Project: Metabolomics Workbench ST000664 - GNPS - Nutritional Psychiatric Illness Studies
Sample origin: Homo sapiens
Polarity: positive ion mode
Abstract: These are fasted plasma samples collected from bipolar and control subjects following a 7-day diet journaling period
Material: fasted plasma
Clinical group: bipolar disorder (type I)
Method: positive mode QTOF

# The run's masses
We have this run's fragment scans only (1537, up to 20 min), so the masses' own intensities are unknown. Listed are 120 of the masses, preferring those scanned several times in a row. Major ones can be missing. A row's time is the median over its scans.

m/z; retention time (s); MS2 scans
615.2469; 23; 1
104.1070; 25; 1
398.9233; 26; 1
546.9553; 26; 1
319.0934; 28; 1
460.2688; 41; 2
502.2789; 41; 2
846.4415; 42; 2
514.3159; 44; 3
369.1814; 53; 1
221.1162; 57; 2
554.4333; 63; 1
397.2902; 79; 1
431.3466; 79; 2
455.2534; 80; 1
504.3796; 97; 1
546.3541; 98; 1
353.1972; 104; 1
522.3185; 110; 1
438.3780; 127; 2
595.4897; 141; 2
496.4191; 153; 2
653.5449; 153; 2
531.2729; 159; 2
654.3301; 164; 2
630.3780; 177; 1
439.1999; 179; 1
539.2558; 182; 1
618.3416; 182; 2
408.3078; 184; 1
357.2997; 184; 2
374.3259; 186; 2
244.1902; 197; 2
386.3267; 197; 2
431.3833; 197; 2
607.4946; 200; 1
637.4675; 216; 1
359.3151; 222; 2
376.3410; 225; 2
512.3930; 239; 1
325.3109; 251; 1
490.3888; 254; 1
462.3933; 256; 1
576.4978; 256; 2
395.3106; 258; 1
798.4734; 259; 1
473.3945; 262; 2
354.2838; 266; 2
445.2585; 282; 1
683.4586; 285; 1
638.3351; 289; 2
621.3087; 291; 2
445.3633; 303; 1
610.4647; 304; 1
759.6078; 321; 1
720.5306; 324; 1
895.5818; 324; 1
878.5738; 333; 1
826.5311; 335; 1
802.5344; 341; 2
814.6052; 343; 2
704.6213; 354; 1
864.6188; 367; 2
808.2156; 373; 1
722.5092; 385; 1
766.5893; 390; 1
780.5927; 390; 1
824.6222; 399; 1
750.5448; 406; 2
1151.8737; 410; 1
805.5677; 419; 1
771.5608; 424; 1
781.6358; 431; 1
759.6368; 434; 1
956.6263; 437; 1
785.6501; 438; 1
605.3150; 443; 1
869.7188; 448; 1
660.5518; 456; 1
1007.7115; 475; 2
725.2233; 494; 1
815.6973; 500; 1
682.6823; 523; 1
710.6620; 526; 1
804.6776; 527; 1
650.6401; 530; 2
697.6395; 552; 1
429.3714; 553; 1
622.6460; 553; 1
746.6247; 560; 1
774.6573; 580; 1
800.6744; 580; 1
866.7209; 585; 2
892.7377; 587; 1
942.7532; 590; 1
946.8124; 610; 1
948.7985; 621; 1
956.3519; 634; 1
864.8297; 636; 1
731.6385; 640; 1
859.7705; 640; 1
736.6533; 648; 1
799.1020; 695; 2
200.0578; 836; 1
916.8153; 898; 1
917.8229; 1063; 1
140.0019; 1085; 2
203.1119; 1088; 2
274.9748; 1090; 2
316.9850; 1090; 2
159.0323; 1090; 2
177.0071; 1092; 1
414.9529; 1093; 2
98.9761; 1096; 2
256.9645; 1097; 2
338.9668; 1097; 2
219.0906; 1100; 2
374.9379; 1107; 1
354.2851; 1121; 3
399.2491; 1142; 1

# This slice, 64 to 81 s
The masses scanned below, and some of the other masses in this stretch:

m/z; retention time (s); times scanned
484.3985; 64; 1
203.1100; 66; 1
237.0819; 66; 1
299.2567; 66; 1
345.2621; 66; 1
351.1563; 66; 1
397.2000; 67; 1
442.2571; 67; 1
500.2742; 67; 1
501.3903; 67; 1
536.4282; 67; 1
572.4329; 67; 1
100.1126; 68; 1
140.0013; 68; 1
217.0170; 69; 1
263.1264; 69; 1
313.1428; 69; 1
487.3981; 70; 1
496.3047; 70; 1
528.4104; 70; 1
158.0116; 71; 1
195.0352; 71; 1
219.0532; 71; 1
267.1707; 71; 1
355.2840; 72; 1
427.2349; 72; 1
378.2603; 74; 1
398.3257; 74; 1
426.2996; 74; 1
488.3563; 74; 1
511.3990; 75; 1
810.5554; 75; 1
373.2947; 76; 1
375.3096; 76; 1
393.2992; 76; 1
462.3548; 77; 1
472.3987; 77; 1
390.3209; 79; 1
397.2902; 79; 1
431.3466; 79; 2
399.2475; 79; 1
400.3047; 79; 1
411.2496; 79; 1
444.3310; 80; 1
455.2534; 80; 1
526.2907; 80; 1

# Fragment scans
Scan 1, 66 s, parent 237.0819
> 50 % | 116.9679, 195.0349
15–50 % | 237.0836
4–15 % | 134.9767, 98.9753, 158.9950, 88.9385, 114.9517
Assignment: Likely inorganic or metal-containing ion.

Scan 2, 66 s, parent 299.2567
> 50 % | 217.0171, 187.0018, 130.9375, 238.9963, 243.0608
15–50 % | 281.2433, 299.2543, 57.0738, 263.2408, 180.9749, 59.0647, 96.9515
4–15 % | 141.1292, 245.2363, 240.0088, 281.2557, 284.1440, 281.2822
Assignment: Best ion formula, uncertain: C18H35O3+. Some main peaks are unassigned, so the spectrum may be mixed.

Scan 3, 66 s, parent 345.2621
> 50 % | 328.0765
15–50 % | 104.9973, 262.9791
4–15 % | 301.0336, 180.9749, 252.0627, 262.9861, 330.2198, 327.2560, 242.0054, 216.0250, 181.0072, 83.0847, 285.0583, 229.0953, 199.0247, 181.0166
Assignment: Best ion formula, uncertain: C19H37O5+. Some main peaks are unassigned, so the spectrum may be mixed.

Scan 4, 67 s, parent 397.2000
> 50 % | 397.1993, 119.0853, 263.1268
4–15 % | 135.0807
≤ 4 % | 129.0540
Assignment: Composition C24H29O5+; not identified further.
Structure candidates for C24H30O6 [M+H-H2O]+, most likely first:
- Dimethyldibenzylidene sorbitol, Cc1ccc(C2OC3COC(c4ccc(C)c(C)c4)OC3C(C(O)CO)O2)cc1C (21%)
- Cc1ccc(C)c(C2OC3COC(c4cc(C)ccc4C)OC3C(C(O)CO)O2)c1 (4%)
- something else (75%)
Peaks:
- 119.0853 = C9H11+
- 129.0540 = C6H9O3+
- 135.0807 = C9H11O+
- 263.1268 = C15H19O4+
- 397.1993 = precursor

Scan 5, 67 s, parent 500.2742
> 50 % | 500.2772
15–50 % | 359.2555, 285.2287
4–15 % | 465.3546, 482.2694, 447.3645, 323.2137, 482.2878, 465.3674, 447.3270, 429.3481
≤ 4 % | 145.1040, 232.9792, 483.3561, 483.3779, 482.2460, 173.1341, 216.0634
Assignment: Best ion formula, uncertain: C25H43NO7P+.

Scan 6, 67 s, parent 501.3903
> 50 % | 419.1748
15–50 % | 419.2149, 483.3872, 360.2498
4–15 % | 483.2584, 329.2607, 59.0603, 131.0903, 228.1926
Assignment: Best ion formula, uncertain: C32H53O4+. This scan alone may not settle the call.

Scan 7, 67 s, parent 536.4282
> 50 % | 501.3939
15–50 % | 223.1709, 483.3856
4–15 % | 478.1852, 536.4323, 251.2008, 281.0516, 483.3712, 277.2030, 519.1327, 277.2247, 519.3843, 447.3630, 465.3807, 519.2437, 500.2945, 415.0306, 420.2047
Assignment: Best ion formula, uncertain: C32H58NO5+.
Peaks:
- 223.1709 = C14H23O2+
- 251.2008 = C16H27O2+
- 277.2030 = C14H29O5+
- 447.3630 = C32H47O+
- 483.3856 = C32H51O3+ (loss of 2 H2O + NH3)
- 501.3939 = C32H53O4+ (loss of H2O + NH3)
- 536.4323 = precursor

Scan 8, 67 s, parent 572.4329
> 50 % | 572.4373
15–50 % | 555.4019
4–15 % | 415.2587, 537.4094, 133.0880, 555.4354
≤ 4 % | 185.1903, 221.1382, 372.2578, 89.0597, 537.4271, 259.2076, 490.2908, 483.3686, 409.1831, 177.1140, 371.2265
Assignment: Composition C28H62NO10+; not identified further. This scan alone may not settle the call.

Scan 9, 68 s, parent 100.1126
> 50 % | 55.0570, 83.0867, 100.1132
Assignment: Composition C6H14N+; not identified further.

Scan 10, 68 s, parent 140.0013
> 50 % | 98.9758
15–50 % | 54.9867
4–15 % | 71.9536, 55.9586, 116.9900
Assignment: Likely inorganic or metal-containing ion.

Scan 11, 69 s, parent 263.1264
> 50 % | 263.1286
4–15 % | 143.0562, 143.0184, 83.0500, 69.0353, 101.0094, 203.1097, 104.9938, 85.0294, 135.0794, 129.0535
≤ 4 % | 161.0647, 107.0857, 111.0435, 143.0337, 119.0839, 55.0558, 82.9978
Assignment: Best ion formula, uncertain: C15H19O4+. This scan alone may not settle the call.

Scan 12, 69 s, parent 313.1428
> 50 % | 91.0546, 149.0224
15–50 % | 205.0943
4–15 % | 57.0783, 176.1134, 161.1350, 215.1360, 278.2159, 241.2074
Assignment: Composition C19H21O4+; not identified further. This scan alone may not settle the call.

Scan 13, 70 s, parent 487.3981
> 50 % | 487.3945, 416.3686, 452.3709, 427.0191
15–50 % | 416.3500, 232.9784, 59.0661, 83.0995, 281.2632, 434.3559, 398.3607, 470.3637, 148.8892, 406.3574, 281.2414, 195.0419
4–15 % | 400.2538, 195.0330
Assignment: Best ion formula, uncertain: C28H55O6+. This scan alone may not settle the call.

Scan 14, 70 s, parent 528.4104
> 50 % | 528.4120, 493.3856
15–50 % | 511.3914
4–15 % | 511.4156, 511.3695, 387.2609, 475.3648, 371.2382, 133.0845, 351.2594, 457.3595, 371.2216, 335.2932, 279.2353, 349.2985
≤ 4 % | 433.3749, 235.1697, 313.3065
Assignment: Best ion formula, uncertain: C26H58NO9+. This scan alone may not settle the call.

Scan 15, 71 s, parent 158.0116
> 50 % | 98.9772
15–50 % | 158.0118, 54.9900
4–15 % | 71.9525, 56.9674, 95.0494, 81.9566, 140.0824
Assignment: Likely inorganic or metal-containing ion.

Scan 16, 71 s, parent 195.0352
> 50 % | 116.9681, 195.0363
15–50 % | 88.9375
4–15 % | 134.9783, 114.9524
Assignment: Likely inorganic or metal-containing ion.

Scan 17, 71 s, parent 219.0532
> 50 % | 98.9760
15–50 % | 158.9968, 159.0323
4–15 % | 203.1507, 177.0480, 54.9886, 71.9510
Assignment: Likely metal adduct ion.

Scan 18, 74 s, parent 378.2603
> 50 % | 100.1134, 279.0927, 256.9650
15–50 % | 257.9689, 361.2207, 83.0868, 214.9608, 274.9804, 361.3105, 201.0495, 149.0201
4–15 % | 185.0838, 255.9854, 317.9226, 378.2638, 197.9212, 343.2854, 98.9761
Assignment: Best ion formula, uncertain: C22H36NO4+. This scan alone may not settle the call. Some main peaks are unassigned, so the spectrum may be mixed.

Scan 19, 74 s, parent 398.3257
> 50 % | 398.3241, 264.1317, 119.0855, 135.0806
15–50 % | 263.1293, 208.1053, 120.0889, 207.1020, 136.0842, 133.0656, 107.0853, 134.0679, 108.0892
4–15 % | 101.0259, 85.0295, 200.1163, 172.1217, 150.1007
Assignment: Best ion formula, uncertain: C23H44NO4+.

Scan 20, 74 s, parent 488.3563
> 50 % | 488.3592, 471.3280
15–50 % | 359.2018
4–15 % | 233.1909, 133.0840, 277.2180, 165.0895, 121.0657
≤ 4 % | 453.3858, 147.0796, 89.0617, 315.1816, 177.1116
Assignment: Composition C26H50NO7+; not identified further. This scan alone may not settle the call.

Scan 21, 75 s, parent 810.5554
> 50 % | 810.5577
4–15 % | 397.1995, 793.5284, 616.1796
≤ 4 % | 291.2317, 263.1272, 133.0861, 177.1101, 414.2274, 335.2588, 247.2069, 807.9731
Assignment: Ion C41H80NO14+, likely [M+NH4]+ of C41H76O14; structure open. This scan alone may not settle the call.
Structure candidates for C41H76O14 [M+NH4]+, most likely first:
- CCCCCCCCCc1ccc(OCCOCCOCCOCCOCCOCCOCCOCCOCCOCCOCCOCCOCCO)cc1 (29%)
- something else (71%)
Peaks:
- 133.0861 = C6H13O3+
- 247.2069 = C17H27O+
- 263.1272 = C15H19O4+
- 291.2317 = C19H31O2+
- 335.2588 = C21H35O3+
- 397.1995 = C24H29O5+
- 414.2274 = C24H32NO5+
- 793.5284 = C41H77O14+ (loss of NH3)
- 810.5577 = precursor

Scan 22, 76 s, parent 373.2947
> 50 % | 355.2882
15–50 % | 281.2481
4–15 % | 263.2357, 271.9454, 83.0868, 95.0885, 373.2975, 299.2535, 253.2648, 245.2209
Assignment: Best ion formula, uncertain: C21H41O5+. This scan alone may not settle the call.

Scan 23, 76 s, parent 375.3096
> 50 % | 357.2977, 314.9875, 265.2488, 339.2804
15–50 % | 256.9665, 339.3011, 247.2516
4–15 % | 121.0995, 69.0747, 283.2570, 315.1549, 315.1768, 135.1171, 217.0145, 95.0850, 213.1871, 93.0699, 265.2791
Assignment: Composition C21H43O5+; not identified further. Some main peaks are unassigned, so the spectrum may be mixed.

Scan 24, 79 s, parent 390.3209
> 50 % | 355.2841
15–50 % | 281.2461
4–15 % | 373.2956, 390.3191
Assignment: Ion C21H44NO5+, likely [M+NH4]+ of C21H40O5; structure open.
Peaks:
- 355.2841 = C21H39O4+ (loss of H2O + NH3)
- 373.2956 = C21H41O5+ (loss of NH3)
- 390.3191 = precursor

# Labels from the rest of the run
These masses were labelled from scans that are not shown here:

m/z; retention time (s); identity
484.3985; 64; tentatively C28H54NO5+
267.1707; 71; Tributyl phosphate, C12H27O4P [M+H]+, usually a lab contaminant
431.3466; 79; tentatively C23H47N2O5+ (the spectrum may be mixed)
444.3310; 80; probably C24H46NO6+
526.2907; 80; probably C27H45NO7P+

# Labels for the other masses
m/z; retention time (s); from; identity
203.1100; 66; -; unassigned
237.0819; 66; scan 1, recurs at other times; probably an inorganic or metal-containing ion (perhaps background, or a peak's tail)
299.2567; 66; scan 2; tentatively C18H35O3+ (the spectrum may be mixed)
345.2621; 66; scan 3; tentatively C19H37O5+ (the spectrum may be mixed)
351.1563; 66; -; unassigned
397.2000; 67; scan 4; C24H29O5+
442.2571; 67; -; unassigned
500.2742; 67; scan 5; tentatively C25H43NO7P+
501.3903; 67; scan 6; tentatively C32H53O4+
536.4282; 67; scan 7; tentatively C32H58NO5+
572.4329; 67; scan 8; probably C28H62NO10+
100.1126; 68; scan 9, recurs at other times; probably C6H14N+ (perhaps background, or a peak's tail)
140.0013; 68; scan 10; probably an inorganic or metal-containing ion
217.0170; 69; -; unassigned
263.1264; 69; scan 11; tentatively C15H19O4+
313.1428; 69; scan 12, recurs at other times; probably C19H21O4+ (perhaps background, or a peak's tail)
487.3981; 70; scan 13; tentatively C28H55O6+
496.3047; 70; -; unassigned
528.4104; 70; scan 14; tentatively C26H58NO9+
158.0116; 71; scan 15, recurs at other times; probably an inorganic or metal-containing ion (perhaps background, or a peak's tail)
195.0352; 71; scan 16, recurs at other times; probably an inorganic or metal-containing ion (perhaps background, or a peak's tail)
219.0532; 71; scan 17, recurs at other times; probably a metal adduct ion (perhaps background, or a peak's tail)
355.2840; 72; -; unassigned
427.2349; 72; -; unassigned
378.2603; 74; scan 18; tentatively C22H36NO4+ (the spectrum may be mixed)
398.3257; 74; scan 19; tentatively C23H44NO4+
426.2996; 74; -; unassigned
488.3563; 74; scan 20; probably C26H50NO7+
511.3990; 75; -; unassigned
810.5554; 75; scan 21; probably C41H76O14 [M+NH4]+
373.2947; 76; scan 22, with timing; probably [M+H]+ of the molecule that gives 390.3209 (C21H40O5)
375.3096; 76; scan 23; probably C21H43O5+ (the spectrum may be mixed)
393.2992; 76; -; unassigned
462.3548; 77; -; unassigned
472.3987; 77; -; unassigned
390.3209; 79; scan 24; probably C21H40O5 [M+NH4]+
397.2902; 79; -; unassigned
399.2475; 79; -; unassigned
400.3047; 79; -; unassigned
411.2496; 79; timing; probably [M+K]+ of the molecule that gives 390.3209 (C21H40O5)
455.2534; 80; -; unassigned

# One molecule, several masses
- At 79 s, 3 masses probably come from one molecule, C21H40O5: 390.3209 [M+NH4]+, 373.2947 [M+H]+ and 411.2496 [M+K]+.